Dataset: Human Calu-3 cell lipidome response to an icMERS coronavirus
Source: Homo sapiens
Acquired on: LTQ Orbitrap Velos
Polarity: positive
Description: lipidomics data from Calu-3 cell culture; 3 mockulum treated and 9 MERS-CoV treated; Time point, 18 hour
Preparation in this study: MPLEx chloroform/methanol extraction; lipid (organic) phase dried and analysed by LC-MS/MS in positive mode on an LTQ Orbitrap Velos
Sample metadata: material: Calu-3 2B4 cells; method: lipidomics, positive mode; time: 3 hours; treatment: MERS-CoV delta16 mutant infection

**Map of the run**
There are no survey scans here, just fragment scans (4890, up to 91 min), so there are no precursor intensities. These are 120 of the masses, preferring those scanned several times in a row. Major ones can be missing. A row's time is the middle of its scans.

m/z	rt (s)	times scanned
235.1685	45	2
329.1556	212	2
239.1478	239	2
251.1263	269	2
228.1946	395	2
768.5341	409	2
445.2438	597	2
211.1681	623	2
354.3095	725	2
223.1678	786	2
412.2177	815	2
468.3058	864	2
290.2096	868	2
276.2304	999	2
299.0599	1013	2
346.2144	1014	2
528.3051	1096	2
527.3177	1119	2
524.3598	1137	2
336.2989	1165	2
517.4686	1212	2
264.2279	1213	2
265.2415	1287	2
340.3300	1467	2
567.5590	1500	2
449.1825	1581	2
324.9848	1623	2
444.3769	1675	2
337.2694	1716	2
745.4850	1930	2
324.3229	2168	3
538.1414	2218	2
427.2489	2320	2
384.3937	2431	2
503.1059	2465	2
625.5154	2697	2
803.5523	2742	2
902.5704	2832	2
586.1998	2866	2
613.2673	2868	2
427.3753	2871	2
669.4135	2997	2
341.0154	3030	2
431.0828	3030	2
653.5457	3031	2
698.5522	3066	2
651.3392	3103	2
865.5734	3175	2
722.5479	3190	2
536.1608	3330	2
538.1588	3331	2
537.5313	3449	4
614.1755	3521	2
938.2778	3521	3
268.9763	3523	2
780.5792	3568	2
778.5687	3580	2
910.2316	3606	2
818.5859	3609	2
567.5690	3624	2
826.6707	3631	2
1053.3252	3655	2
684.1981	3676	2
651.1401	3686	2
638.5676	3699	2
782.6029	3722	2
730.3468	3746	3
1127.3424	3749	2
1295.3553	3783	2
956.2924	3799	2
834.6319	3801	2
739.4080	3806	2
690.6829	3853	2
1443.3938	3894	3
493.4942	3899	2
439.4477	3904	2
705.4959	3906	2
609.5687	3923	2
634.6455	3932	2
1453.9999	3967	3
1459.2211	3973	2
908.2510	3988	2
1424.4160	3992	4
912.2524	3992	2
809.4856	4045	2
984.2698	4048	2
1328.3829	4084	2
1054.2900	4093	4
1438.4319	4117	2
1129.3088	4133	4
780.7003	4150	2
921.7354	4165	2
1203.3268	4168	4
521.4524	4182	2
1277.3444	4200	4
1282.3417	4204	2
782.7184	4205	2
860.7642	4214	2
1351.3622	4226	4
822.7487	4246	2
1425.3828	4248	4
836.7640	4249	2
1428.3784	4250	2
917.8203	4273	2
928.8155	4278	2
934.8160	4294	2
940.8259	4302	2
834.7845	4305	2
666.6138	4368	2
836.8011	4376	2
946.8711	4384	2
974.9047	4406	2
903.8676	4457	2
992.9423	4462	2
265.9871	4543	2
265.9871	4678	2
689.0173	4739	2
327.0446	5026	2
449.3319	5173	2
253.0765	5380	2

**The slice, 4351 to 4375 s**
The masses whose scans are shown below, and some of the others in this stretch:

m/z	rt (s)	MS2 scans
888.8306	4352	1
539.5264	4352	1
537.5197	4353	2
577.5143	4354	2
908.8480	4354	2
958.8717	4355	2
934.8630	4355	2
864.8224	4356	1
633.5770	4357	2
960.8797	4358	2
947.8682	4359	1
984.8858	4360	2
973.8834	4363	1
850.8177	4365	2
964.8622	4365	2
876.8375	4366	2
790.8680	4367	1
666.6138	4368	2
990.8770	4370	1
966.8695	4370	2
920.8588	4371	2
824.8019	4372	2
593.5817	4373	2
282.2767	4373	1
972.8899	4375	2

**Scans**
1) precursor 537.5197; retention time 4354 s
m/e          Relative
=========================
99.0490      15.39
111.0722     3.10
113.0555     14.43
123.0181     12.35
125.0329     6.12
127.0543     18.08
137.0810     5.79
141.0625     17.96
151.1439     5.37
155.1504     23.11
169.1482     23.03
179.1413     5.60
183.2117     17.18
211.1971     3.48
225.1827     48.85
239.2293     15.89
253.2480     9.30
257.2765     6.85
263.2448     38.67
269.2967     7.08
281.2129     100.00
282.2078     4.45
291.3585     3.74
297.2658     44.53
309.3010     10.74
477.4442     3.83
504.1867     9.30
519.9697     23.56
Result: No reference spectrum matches. Formula: undetermined. Low-mass fragments fit 127.0543 C10H7+, 123.0181 C5H3N2O2+.

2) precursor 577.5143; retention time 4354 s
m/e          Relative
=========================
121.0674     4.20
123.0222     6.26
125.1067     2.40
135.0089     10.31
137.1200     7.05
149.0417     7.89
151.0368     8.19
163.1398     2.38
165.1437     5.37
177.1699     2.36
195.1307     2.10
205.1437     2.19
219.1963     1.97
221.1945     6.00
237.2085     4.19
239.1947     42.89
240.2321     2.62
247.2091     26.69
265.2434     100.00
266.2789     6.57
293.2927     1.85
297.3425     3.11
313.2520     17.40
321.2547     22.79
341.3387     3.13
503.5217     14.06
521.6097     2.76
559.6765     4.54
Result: Best ion formula, uncertain: C37H69O4+. A better scan would help confirm this.

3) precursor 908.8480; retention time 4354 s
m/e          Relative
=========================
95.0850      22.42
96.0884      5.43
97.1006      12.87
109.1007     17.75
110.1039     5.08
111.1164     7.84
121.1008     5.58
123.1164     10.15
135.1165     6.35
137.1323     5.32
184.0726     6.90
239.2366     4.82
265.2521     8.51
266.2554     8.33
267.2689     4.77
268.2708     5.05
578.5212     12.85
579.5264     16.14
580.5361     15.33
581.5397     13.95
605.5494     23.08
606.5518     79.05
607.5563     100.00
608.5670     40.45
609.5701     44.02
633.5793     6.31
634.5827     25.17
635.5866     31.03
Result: Best ion formula, uncertain: C57H112NO6+. What was isolated is the M+2 isotope of that ion.

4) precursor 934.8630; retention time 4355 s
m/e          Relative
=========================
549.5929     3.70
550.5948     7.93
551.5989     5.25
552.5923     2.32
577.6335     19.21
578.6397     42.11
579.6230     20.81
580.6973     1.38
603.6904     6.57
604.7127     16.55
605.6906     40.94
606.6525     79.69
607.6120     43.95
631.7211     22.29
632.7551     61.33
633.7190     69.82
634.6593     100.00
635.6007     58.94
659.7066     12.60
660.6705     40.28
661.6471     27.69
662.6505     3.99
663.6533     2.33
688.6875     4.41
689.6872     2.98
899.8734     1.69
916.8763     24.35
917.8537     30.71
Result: Best ion formula, uncertain: C59H114NO6+. What was isolated is the M+2 isotope of that ion.

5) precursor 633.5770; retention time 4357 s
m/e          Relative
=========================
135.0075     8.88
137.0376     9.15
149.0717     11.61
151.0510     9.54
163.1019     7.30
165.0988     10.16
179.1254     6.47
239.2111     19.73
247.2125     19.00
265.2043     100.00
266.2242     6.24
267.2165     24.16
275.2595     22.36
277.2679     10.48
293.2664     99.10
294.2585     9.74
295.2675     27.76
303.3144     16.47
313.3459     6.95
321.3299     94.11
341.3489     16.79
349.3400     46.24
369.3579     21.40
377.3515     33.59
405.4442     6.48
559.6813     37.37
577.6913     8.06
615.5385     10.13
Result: Best ion formula, uncertain: C41H77O4+. A better scan would help confirm this.

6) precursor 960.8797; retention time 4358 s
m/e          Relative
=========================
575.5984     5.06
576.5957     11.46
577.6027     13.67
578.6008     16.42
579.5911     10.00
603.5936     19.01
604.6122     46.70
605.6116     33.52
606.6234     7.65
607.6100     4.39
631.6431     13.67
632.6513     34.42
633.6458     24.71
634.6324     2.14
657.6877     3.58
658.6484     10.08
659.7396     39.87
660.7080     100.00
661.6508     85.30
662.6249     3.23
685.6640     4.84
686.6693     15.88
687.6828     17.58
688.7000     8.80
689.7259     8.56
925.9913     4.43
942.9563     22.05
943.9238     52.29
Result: Best ion formula, uncertain: C61H116NO6+. What was isolated is the M+2 isotope of that ion.

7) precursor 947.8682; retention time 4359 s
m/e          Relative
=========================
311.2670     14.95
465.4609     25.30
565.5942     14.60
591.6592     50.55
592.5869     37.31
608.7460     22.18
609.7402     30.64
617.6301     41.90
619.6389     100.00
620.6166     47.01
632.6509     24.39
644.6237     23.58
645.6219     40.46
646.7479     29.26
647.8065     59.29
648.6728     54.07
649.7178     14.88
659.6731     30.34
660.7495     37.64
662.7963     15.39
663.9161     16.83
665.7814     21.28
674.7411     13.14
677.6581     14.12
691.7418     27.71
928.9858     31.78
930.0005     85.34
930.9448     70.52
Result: Best ion formula, uncertain: C59H115N2O6+. Another ion of the same compound would help confirm this.

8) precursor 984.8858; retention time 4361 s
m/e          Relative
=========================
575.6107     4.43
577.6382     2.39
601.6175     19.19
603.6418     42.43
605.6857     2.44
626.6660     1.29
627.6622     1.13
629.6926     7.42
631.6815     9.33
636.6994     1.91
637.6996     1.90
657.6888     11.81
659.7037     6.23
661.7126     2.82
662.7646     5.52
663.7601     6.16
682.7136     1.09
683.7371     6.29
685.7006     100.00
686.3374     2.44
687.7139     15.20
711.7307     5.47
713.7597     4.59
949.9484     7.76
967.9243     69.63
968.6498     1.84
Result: Best ion formula, uncertain: C63H118NO6+. A better scan would help confirm this.

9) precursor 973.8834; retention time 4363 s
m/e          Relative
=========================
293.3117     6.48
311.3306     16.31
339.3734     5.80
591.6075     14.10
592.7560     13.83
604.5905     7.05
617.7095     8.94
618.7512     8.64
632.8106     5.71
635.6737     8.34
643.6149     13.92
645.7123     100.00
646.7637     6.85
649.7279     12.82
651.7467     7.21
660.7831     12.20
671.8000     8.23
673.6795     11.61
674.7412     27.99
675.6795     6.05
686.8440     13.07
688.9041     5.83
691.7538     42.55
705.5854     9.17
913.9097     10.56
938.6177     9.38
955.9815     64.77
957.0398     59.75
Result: Best ion formula, uncertain: C61H117N2O6+. Another ion of the same compound would help confirm this.
Peak assignments:
m/z 643.6149 C42H79N2O2+
m/z 591.6075 C40H79O2+
m/z 339.3734 C22H47N2+
m/z 311.3306 C21H43O+

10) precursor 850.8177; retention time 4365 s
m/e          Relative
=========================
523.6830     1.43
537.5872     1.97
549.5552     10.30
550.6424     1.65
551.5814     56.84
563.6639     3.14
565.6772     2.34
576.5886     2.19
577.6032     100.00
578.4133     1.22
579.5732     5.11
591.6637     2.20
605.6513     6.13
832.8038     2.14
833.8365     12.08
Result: Best ion formula, uncertain: C54H108NO5+. A better scan would help confirm this.

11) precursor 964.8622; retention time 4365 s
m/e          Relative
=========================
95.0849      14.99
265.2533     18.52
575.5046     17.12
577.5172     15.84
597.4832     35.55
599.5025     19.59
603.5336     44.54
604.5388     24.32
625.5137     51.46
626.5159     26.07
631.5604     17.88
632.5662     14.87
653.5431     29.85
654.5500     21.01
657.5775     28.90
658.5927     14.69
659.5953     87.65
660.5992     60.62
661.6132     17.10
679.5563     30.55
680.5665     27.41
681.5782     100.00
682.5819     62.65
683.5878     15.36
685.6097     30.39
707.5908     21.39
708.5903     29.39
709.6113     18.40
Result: Best ion formula, uncertain: C63H114NO5+. A better scan would help confirm this.
Peak assignments:
m/z 709.6113 C47H81O4+
m/z 708.5903 C46H78NO4+
m/z 685.6097 C45H81O4+
m/z 681.5782 C45H77O4+
m/z 661.6132 C43H81O4+
m/z 659.5953 C43H79O4+
m/z 657.5775 C43H77O4+
m/z 604.5388 C39H72O4+•
m/z 603.5336 C39H71O4+
m/z 599.5025 C39H67O4+
m/z 597.4832 C39H65O4+
m/z 577.5172 C37H69O4+
m/z 95.0849 C7H11+

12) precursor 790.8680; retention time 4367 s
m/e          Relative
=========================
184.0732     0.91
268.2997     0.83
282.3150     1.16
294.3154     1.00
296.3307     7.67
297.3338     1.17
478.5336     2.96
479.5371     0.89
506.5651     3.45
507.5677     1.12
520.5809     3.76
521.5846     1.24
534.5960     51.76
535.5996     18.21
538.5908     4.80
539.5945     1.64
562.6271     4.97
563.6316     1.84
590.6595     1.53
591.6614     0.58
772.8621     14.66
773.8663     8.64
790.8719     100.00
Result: Tentatively N,N-dioctadecyloctadecan-1-amine oxide, CCCCCCCCCCCCCCCCCC[N+]([O-])(CCCCCCCCCCCCCCCCCC)CCCCCCCCCCCCCCCCCC or a related isomer (C54H111NO, [M+H]+).
Peak assignments:
m/z 790.8719 C54H112NO+ (precursor)
m/z 772.8621 C54H110N+ (loss of H2O)
m/z 562.6271 C39H80N+
m/z 538.5908 C36H76NO+
m/z 534.5960 C37H76N+
m/z 520.5809 C36H74N+
m/z 506.5651 C35H72N+
m/z 478.5336 C33H68N+
m/z 296.3307 C20H42N+

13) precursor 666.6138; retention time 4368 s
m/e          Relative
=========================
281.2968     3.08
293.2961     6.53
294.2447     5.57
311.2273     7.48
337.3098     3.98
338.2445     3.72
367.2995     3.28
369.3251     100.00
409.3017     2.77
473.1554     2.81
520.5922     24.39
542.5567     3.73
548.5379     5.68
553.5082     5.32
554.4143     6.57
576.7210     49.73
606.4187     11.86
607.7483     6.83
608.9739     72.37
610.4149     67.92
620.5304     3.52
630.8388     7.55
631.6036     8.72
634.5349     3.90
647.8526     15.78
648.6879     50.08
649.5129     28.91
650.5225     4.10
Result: Best ion formula, uncertain: C45H80NO2+. A better scan would help confirm this. Much of the strong signal is not assigned to this ion.

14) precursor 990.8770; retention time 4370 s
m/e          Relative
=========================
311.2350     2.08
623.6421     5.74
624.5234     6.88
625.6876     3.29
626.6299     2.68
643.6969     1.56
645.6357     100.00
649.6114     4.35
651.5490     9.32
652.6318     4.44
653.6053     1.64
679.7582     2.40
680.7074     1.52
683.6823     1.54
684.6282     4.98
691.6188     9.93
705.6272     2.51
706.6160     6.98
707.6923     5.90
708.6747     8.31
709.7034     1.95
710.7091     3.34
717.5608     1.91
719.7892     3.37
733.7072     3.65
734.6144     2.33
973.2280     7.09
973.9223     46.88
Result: Best ion formula, uncertain: C65H116NO5+. A better scan would help confirm this.

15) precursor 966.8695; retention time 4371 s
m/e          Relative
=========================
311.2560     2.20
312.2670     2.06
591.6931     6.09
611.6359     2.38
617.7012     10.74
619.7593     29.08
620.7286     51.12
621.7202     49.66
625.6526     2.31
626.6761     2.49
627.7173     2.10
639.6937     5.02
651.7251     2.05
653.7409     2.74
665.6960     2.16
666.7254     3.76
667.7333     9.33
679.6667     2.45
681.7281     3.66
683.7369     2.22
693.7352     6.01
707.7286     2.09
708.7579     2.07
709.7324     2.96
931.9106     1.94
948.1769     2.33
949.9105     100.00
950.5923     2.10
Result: Best ion formula, uncertain: C63H114NO5+. What was isolated is the M+2 isotope of that ion.

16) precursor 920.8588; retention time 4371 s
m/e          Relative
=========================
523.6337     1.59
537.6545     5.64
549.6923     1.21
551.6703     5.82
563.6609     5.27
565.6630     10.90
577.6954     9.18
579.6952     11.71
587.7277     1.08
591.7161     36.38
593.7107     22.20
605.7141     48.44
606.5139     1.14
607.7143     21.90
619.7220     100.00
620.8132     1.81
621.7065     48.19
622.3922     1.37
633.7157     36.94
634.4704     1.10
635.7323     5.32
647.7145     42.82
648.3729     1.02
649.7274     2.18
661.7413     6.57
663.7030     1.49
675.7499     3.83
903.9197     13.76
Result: Best ion formula, uncertain: C58H114NO6+. A better scan would help confirm this.

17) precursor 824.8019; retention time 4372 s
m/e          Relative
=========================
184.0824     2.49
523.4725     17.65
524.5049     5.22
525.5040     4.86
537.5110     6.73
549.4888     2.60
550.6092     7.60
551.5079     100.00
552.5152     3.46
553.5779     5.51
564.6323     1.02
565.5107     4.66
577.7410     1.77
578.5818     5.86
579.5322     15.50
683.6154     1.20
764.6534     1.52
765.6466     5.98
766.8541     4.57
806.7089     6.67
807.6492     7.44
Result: Best ion formula, uncertain: C52H106NO5+. Much of the strong signal is not assigned to this ion.

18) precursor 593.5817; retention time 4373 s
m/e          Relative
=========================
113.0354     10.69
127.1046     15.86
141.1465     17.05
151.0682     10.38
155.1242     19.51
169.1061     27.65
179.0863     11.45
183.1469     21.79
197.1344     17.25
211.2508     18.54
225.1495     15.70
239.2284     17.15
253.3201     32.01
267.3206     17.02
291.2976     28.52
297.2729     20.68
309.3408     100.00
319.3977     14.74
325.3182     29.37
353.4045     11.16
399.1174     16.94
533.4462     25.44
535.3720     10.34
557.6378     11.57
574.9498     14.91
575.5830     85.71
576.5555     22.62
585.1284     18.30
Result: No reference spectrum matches. Formula: undetermined. Precursor loses NH3 to 576.5555.

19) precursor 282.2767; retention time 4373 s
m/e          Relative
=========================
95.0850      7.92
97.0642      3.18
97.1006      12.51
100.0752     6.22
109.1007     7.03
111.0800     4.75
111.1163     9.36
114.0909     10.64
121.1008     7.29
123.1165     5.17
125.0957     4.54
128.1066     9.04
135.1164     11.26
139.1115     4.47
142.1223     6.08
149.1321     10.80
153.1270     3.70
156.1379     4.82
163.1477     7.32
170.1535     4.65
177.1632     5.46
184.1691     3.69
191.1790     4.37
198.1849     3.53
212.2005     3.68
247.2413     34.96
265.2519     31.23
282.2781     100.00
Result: Tentatively the lipid FA 18:1 amide (C18H35NO, [M+H]+).
Peak assignments:
m/z 282.2781 C18H36NO+ (precursor)
m/z 265.2519 C18H33O+ (loss of NH3)
m/z 247.2413 C18H31+ (loss of H2O + NH3)
m/z 212.2005 C13H26NO+ (loss of C5H10)
m/z 198.1849 C12H24NO+ (loss of C6H12)
m/z 184.1691 C11H22NO+ (loss of C7H14)
m/z 170.1535 C10H20NO+
m/z 156.1379 C9H18NO+
m/z 153.1270 C10H17O+
m/z 149.1321 C11H17+
m/z 142.1223 C8H16NO+
m/z 139.1115 C9H15O+
m/z 135.1164 C10H15+
m/z 128.1066 C7H14NO+
m/z 125.0957 C8H13O+
m/z 123.1165 C9H15+
m/z 121.1008 C9H13+
m/z 114.0909 C6H12NO+
m/z 111.1163 C8H15+
m/z 111.0800 C7H11O+
m/z 109.1007 C8H13+
m/z 100.0752 C5H10NO+
m/z 97.1006 C7H13+
m/z 97.0642 C6H9O+
m/z 95.0850 C7H11+

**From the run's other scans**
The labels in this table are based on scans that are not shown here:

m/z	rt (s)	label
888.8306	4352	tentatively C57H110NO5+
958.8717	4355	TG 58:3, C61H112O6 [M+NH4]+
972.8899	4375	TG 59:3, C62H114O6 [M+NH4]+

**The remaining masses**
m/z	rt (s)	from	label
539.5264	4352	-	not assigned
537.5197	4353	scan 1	not assigned
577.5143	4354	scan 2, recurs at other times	tentatively C37H69O4+ (perhaps background, or a peak's tail)
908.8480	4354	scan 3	perhaps an isotope peak of C57H112NO6+
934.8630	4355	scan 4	perhaps an isotope peak of C59H114NO6+
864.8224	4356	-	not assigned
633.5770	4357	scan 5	tentatively C41H77O4+
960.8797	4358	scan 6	perhaps an isotope peak of C61H116NO6+
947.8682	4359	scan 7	tentatively C59H115N2O6+
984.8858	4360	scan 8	tentatively C63H118NO6+
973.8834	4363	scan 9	tentatively C61H117N2O6+
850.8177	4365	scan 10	tentatively C54H108NO5+
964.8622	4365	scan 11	tentatively C63H114NO5+
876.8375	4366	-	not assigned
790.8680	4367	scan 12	tentatively N,N-dioctadecyloctadecan-1-amine oxide or an isomer, C54H111NO [M+H]+, usually a lab contaminant
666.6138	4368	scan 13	tentatively C45H80NO2+ (the spectrum may be mixed)
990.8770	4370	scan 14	tentatively C65H116NO5+
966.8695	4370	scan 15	perhaps an isotope peak of C63H114NO5+
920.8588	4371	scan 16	tentatively C58H114NO6+
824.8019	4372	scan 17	tentatively C52H106NO5+ (the spectrum may be mixed)
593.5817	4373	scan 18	not assigned
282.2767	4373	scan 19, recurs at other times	tentatively FA 18:1 amide, C18H35NO [M+H]+, usually a lab contaminant (perhaps background, or a peak's tail)